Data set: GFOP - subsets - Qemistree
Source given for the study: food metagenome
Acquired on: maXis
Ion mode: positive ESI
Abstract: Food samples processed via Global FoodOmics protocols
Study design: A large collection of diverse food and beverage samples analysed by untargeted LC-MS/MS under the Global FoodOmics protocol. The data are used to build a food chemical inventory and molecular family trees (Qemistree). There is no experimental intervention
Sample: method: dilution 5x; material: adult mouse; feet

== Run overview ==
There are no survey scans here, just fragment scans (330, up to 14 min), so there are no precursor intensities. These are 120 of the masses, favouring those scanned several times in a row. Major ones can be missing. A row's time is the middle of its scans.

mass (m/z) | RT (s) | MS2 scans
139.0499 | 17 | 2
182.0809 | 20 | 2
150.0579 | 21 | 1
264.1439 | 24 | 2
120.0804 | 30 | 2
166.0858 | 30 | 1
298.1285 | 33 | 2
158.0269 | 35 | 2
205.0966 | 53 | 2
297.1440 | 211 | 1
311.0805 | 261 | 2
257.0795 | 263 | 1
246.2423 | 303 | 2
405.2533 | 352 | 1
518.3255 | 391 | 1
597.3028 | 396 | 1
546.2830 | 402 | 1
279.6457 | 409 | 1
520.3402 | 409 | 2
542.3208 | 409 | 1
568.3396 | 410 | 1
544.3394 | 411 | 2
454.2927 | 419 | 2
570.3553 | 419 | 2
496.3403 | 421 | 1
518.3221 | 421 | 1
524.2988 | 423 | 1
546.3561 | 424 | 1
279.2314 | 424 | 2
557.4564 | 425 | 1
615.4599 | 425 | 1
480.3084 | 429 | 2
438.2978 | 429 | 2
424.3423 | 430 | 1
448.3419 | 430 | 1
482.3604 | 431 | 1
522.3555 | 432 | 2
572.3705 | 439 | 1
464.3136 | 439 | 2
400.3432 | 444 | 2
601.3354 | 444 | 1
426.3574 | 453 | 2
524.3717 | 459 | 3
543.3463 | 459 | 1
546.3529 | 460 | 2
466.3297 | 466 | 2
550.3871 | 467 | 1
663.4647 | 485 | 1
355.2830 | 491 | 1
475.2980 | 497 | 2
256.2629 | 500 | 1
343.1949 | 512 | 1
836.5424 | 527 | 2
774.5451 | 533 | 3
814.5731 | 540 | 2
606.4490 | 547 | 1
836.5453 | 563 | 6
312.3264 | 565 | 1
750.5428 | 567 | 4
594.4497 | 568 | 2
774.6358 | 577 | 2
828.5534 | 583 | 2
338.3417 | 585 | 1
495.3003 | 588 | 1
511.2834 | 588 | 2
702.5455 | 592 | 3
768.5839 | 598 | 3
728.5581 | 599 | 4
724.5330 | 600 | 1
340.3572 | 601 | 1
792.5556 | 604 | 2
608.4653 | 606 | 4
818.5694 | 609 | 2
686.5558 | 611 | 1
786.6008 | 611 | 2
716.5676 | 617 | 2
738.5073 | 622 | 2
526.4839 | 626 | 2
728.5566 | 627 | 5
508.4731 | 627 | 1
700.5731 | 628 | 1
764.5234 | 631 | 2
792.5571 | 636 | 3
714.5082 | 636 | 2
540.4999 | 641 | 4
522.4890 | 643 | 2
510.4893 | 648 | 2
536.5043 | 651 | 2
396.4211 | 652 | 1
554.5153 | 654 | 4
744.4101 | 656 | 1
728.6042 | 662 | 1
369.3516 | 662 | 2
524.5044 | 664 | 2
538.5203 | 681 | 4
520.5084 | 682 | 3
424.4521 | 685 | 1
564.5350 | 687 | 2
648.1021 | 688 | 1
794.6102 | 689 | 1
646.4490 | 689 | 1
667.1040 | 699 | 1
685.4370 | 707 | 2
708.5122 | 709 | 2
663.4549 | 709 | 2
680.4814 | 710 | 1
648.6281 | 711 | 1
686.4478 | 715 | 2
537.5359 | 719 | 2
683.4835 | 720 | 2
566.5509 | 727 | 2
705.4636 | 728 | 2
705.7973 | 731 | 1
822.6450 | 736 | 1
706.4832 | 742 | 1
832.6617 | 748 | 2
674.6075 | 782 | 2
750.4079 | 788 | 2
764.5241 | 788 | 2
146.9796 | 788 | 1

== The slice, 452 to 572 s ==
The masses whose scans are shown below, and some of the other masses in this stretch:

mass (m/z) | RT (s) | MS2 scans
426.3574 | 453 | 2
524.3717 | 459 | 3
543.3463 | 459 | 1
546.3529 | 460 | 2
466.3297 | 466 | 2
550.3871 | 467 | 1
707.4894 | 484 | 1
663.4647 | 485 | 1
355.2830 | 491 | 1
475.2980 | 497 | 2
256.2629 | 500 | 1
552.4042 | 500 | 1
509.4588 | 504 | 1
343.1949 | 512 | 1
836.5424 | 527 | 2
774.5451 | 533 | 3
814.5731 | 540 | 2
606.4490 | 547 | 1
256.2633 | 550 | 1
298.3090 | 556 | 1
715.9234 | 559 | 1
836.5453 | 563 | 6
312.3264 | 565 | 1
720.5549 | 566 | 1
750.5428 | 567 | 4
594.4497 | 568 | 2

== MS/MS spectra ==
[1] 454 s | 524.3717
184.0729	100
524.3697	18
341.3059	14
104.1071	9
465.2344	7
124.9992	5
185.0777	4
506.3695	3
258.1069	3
Lipid: LPC 18:0 (C26H54NO7P, [M+H]+).
Fragment ions: 104.1071 = C5H14NO+; 124.9992 = C2H6O4P+; 341.3059 = C21H41O3+ (loss of C5H14NO4P); 524.3697 = precursor

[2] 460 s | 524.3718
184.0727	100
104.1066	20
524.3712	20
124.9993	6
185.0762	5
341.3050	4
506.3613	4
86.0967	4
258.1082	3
lysophosphatidylcholine; LPC 18:0; C26H54NO7P; [M+H]+.
Fragment ions: 104.1066 = C5H14NO+; 124.9993 = C2H6O4P+; 341.3050 = C21H41O3+ (loss of C5H14NO4P); 524.3712 = precursor

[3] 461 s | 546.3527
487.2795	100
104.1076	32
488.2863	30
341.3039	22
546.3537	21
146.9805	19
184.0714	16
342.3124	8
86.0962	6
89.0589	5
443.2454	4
Appears at about the same time as scan 1, and the two masses fit one molecule, C26H54NO7P, as [M+H]+ there and [M+Na]+ here. [M+Na]+ of LPC 18:0, C26H54NO7P; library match, given at the level the spectrum supports. (lysophosphatidylcholine).
Fragment ions: 86.0962 = C5H12N+; 104.1076 = C5H14NO+; 146.9805 = C2H5NaO4P+; 341.3039 = C21H41O3+; 487.2795 = C23H45NaO7P+ (loss of C3H9N); 546.3537 = precursor

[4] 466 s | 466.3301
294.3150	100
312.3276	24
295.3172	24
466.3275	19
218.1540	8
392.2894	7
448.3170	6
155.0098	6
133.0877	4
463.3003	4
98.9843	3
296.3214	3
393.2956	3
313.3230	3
C23H49NO6P+; most likely C23H48NO6P as [M+H]+. No structure assigned. Class: Glycerophospholipids.
Possible structures for C23H48NO6P [M+H]+ (probability): CCCCCCCCC=CCCCCCCCCNCCOP(=O)(O)OCC(O)CO (in silico), p=9%; not listed, p=91%
Fragment ions: 155.0098 = C3H8O5P+; 218.1540 = C14H20NO+; 294.3150 = C20H40N+ (loss of C3H9O6P); 392.2894 = C20H43NO4P+ (loss of C3H6O2); 448.3170 = C23H47NO5P+ (loss of H2O); 466.3275 = precursor

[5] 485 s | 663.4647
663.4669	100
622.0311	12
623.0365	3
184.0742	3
Ion formula probably C33H68NaO11+. This ion alone may not settle the call.

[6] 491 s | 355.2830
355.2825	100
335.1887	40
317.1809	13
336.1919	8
Ion formula probably C21H39O4+. A better scan would help confirm this.

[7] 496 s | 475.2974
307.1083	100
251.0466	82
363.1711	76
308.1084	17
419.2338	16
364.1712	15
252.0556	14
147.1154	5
C28H44O4P+; most likely C28H43O4P as [M+H]+. No structure assigned. Class: Organic phosphoric acids and derivatives.
Fragment ions: 251.0466 = C12H12O4P+; 307.1083 = C16H20O4P+ (loss of C12H24); 363.1711 = C20H28O4P+ (loss of C8H16); 419.2338 = C24H36O4P+ (loss of C4H8)

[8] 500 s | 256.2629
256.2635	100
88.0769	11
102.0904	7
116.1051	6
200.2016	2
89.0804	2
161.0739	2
Ion formula C16H34NO+; adduct and structure open. A better scan would help confirm this.

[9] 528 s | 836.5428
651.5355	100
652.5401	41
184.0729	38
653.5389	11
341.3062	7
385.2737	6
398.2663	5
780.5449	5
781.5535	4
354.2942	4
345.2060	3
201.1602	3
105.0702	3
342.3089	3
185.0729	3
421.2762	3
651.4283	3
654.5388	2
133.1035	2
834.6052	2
Fragments are those of a phosphatidylserine. Mass fits PS 40:6, C46H78NO10P, as [M+H]+.
Fragment ions: 385.2737 = C25H37O3+

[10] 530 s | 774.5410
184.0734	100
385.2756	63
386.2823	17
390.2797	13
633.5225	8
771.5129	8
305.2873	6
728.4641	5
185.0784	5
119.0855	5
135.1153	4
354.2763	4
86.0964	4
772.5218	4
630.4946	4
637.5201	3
Ion formula C45H77NO7P+; adduct and structure open. Class: Glycerophospholipids.
Fragment ions: 119.0855 = C9H11+; 385.2756 = C28H35N+•; 390.2797 = C27H36NO+; 633.5225 = C43H69O3+ (loss of C2H8NO4P)

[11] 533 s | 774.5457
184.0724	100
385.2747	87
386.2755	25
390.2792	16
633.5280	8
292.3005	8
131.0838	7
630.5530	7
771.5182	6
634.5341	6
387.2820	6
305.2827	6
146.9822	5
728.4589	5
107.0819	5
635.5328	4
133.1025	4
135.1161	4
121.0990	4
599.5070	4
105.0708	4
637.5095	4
Ion formula C45H77NO7P+; adduct and structure open. Class: Glycerophospholipids.
Fragment ions: 135.1161 = C10H15+; 292.3005 = C20H38N+; 305.2827 = C21H37O+; 390.2792 = C27H36NO+; 634.5341 = C39H73NO3P+ (loss of C6H4O4)

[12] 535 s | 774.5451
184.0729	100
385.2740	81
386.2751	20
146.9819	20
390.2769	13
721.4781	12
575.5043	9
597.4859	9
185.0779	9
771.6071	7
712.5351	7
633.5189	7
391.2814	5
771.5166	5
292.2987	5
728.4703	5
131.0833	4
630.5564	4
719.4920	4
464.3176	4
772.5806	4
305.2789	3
Ion formula probably C45H77NO7P+. Class: Glycerophospholipids. A better scan would help confirm this.
Fragment ions: 292.2987 = C20H38N+; 385.2740 = C25H37O3+

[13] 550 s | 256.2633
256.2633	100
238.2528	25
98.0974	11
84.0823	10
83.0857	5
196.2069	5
C16H34NO+; most likely C16H33NO as [M+H]+. No structure assigned.
Fragment ions: 83.0857 = C6H11+ (loss of C10H23NO); 238.2528 = C16H32N+ (loss of H2O); 256.2633 = precursor

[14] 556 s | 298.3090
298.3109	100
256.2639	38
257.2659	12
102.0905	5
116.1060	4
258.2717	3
C19H40NO+; most likely C19H39NO as [M+H]+. No structure assigned. Class: Fatty Acyls.
Possible structures for C19H39NO [M+H]+ (probability): Hexadecanoic acid propylamide, CCCCCCCCCCCCCCCC(=O)NCCC, p=15%; Palmitoylisopropylamide, CCCCCCCCCCCCCCCC(=O)NC(C)C, p=9%; not listed, p=76%
Fragment ions: 102.0905 = C5H12NO+ (loss of C14H28); 116.1060 = C6H14NO+ (loss of C13H26); 256.2639 = C16H34NO+ (loss of C3H6); 298.3109 = precursor

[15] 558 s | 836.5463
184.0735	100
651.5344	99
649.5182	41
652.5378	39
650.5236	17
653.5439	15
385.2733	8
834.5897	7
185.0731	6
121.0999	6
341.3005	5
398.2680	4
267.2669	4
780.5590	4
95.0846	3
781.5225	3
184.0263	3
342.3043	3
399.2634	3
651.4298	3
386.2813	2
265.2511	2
PS 40:6, C46H78NO10P, [M+H]+; phosphatidylserine by its class-specific fragments. Only the total of carbons and double bonds is known.
Fragment ions: 385.2733 = C25H37O3+; 398.2680 = C25H36NO3+

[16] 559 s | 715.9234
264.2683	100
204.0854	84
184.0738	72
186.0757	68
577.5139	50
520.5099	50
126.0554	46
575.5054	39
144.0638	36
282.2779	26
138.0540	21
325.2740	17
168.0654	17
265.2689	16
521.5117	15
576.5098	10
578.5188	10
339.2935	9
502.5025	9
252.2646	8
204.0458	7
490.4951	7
Small ions: 168.0654 C8H10NO3+, 126.0554 C6H8NO2+.

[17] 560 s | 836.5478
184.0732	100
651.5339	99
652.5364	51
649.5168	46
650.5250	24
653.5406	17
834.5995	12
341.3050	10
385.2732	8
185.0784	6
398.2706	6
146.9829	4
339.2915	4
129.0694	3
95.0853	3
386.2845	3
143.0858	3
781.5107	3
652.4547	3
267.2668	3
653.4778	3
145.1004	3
C46H79NO10P+; most likely C46H78NO10P as [M+H]+. No structure assigned. Class: Glycerophospholipids.
Fragment ions: 341.3050 = C21H41O3+; 385.2732 = C25H37O3+; 650.5250 = C39H73NO4P+ (loss of C7H6O6)

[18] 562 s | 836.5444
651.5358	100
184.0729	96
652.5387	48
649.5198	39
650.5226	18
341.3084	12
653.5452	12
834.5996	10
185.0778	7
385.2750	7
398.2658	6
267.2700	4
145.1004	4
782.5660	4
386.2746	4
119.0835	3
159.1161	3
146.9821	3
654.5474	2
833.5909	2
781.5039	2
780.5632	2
C46H79NO10P+; most likely C46H78NO10P as [M+H]+. No structure assigned. Class: Glycerophospholipids.
Fragment ions: 341.3084 = C24H39N+•; 653.5452 = C43H73O4+ (loss of C3H6NO6P)

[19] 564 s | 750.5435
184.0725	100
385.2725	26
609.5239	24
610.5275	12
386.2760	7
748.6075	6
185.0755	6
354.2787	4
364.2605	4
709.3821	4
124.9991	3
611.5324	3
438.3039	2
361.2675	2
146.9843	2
Ion formula C43H77NO7P+; adduct and structure open. Class: Glycerophospholipids.
Fragment ions: 354.2787 = C24H36NO+; 609.5239 = C41H69O3+ (loss of C2H8NO4P); 610.5275 = C37H73NO3P+ (loss of C6H4O4)

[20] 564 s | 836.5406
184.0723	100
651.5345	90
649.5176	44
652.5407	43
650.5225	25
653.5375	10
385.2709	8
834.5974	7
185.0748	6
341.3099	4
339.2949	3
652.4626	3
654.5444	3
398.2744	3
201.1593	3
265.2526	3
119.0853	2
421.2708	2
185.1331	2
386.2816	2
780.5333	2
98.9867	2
[M+H]+ of PS 40:6, C46H78NO10P (rule-based lipid annotation).
Fragment ions: 651.5345 = C43H71O4+ (loss of C3H8NO6P)

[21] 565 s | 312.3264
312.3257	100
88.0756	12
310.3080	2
Ion formula probably C20H42NO+.
Possible structures for C20H41NO [M+H]+ (probability): 4-hexadecylmorpholine, CCCCCCCCCCCCCCCCN1CCOCC1, p=14%; not listed, p=86%
Fragment ions: 88.0756 = C4H10NO+; 312.3257 = precursor

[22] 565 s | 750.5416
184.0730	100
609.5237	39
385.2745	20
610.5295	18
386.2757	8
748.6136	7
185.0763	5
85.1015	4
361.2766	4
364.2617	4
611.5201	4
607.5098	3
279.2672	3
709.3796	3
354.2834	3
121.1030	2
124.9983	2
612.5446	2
Ion formula C43H77NO7P+; adduct and structure open. Class: Glycerophospholipids.
Fragment ions: 85.1015 = C6H13+; 385.2745 = C25H37O3+; 609.5237 = C41H69O3+ (loss of C2H8NO4P)

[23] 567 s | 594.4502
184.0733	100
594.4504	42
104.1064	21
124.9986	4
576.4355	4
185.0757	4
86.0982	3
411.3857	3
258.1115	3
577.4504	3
Fragments are those of a lysophosphatidylcholine. Mass fits LPC 23:0, C31H64NO7P, as [M+H]+.
Fragment ions: 104.1064 = C5H14NO+; 124.9986 = C2H6O4P+; 576.4355 = C31H63NO6P+ (loss of H2O); 594.4504 = precursor

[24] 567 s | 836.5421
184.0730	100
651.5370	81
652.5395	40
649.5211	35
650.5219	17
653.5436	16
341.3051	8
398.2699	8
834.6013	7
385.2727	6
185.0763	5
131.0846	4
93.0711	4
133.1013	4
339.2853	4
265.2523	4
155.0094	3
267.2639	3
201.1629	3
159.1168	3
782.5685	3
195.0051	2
Lipid: PS 40:6 (C46H78NO10P, [M+H]+).
Fragment ions: 131.0846 = C10H11+; 341.3051 = C21H41O3+; 385.2727 = C25H37O3+; 398.2699 = C25H36NO3+

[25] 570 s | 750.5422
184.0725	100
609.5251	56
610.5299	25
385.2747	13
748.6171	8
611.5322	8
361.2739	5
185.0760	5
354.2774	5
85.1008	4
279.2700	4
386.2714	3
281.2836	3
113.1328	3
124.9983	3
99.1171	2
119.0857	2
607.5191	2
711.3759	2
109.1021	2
Ion formula C43H77NO7P+; adduct and structure open. Class: Glycerophospholipids.
Fragment ions: 85.1008 = C6H13+; 361.2739 = C23H37O3+; 609.5251 = C41H69O3+ (loss of C2H8NO4P)

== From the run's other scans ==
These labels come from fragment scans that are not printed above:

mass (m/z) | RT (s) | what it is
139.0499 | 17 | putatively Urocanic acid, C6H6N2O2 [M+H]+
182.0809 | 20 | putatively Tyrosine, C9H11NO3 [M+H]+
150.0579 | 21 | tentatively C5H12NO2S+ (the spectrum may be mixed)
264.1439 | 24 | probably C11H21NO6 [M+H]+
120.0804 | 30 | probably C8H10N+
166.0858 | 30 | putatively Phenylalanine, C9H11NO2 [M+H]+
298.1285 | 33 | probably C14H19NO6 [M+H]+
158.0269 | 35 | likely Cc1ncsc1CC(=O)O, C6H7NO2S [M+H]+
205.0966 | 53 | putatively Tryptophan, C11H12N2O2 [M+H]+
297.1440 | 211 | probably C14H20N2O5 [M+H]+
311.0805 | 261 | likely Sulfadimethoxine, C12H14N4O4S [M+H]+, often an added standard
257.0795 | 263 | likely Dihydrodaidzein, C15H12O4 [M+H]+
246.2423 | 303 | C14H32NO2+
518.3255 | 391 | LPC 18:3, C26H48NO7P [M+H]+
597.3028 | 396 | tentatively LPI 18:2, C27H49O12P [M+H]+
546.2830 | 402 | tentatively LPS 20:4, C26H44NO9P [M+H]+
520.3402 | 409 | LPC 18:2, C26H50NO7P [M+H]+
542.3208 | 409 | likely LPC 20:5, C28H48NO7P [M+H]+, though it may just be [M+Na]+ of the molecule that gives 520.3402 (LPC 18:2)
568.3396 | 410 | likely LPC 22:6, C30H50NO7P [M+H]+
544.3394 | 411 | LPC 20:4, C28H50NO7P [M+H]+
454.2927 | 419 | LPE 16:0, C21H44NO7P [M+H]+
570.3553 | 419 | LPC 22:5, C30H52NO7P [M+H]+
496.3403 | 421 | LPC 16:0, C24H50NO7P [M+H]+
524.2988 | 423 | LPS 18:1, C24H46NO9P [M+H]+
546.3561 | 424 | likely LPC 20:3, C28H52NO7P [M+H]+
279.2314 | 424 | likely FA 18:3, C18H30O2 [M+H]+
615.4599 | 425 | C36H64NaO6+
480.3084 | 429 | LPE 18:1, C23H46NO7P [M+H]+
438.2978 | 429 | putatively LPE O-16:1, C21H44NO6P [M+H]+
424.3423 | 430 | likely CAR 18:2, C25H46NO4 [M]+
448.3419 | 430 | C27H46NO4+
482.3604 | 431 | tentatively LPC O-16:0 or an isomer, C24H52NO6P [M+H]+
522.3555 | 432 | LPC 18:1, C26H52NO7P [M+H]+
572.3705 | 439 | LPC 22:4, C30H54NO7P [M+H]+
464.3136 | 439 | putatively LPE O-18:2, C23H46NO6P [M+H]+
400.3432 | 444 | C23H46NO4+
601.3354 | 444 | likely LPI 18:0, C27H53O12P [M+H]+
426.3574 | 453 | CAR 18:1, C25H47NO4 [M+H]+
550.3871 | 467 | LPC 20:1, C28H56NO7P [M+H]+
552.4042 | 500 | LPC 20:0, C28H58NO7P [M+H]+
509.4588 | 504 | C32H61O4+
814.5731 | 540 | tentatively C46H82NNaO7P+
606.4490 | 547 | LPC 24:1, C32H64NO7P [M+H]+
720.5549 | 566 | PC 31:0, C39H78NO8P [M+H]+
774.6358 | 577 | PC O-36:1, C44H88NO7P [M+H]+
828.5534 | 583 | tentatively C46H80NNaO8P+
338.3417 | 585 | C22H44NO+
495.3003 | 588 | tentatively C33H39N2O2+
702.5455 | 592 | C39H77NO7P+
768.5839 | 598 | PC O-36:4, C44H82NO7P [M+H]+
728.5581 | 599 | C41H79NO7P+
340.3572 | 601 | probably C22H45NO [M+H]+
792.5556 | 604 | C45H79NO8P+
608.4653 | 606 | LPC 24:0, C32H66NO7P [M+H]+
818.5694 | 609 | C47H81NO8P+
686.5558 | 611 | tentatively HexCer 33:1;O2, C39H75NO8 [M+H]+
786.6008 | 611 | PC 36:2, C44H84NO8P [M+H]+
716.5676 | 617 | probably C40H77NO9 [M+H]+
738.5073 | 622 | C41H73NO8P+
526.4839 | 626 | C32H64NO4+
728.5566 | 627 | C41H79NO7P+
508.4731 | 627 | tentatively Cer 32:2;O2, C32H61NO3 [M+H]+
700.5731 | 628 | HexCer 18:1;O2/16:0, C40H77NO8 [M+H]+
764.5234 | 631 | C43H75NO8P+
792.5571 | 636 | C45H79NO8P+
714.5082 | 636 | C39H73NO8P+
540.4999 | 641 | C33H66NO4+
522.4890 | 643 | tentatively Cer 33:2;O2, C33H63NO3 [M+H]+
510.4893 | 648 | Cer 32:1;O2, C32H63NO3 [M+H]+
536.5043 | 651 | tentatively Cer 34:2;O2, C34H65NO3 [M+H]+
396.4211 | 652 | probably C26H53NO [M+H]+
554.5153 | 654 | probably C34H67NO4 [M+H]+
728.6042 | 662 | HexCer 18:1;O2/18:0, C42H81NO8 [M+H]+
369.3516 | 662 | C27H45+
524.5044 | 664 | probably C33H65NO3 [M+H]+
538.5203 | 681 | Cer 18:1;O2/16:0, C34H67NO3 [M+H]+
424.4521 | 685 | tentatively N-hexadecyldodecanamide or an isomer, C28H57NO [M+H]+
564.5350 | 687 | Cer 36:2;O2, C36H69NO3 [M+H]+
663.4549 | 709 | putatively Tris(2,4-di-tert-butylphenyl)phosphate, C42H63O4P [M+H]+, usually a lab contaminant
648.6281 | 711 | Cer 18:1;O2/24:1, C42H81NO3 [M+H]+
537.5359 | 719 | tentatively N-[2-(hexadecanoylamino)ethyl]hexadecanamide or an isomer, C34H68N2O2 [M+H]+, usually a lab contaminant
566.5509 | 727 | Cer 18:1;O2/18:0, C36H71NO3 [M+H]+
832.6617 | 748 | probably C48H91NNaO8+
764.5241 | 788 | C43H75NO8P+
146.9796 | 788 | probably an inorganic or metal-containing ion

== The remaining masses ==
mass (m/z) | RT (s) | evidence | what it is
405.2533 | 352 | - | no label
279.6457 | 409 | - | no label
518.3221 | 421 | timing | probably [M+Na]+ of the molecule that gives 496.3403 (LPC 16:0)
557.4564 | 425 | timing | probably [2M+H]+ of the molecule that gives 279.2314 (likely FA 18:3)
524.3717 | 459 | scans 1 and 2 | LPC 18:0, C26H54NO7P [M+H]+
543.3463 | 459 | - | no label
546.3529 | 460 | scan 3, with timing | probably [M+Na]+ of the molecule that gives 524.3717 (LPC 18:0)
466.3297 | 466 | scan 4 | probably C23H48NO6P [M+H]+
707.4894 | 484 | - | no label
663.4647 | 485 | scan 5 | tentatively C33H68NaO11+
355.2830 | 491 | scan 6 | tentatively C21H39O4+
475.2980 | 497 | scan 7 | probably C28H43O4P [M+H]+
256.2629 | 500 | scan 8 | probably C16H34NO+
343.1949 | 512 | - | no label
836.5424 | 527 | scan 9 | PS 40:6, C46H78NO10P [M+H]+
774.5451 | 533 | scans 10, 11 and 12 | C45H77NO7P+
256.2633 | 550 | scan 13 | probably C16H33NO [M+H]+
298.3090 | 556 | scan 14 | probably C19H39NO [M+H]+
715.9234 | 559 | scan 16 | no label
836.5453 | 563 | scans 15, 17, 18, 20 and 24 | PS 40:6, C46H78NO10P [M+H]+
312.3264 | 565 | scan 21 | tentatively C20H42NO+
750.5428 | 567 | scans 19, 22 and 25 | C43H77NO7P+
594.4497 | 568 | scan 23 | LPC 23:0, C31H64NO7P [M+H]+
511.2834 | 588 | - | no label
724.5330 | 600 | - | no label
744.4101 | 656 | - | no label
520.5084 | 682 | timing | probably [M+H-H2O]+ of the molecule that gives 538.5203 (Cer 18:1;O2/16:0)
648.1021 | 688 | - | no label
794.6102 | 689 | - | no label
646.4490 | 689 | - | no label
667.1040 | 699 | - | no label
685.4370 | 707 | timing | probably [M+Na]+ of the molecule that gives 663.4549 (putatively Tris(2,4-di-tert-butylphenyl)phosphate), usually a lab contaminant
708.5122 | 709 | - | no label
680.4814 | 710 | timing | probably [M+NH4]+ of the molecule that gives 663.4549 (putatively Tris(2,4-di-tert-butylphenyl)phosphate), usually a lab contaminant
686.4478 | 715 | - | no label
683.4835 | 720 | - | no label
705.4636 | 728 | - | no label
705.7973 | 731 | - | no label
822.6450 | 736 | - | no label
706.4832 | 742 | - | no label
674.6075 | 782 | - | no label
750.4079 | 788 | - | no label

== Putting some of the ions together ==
- At 421 s, 2 masses probably come from one molecule, LPC 16:0 (C24H50NO7P): 496.3403 [M+H]+ and 518.3221 [M+Na]+.
- At 424 s, 2 masses probably come from one molecule, likely FA 18:3 (C18H30O2): 279.2314 [M+H]+ and 557.4564 [2M+H]+.
- At 459 s, 2 masses probably come from one molecule, LPC 18:0 (C26H54NO7P): 524.3717 [M+H]+ and 546.3529 [M+Na]+.
- At 681 s, 2 masses probably come from one molecule, Cer 18:1;O2/16:0 (C34H67NO3): 538.5203 [M+H]+ and 520.5084 [M+H-H2O]+.
- At 709 s, 3 masses probably come from one molecule, putatively Tris(2,4-di-tert-butylphenyl)phosphate (C42H63O4P), usually a lab contaminant: 663.4549 [M+H]+, 685.4370 [M+Na]+ and 680.4814 [M+NH4]+.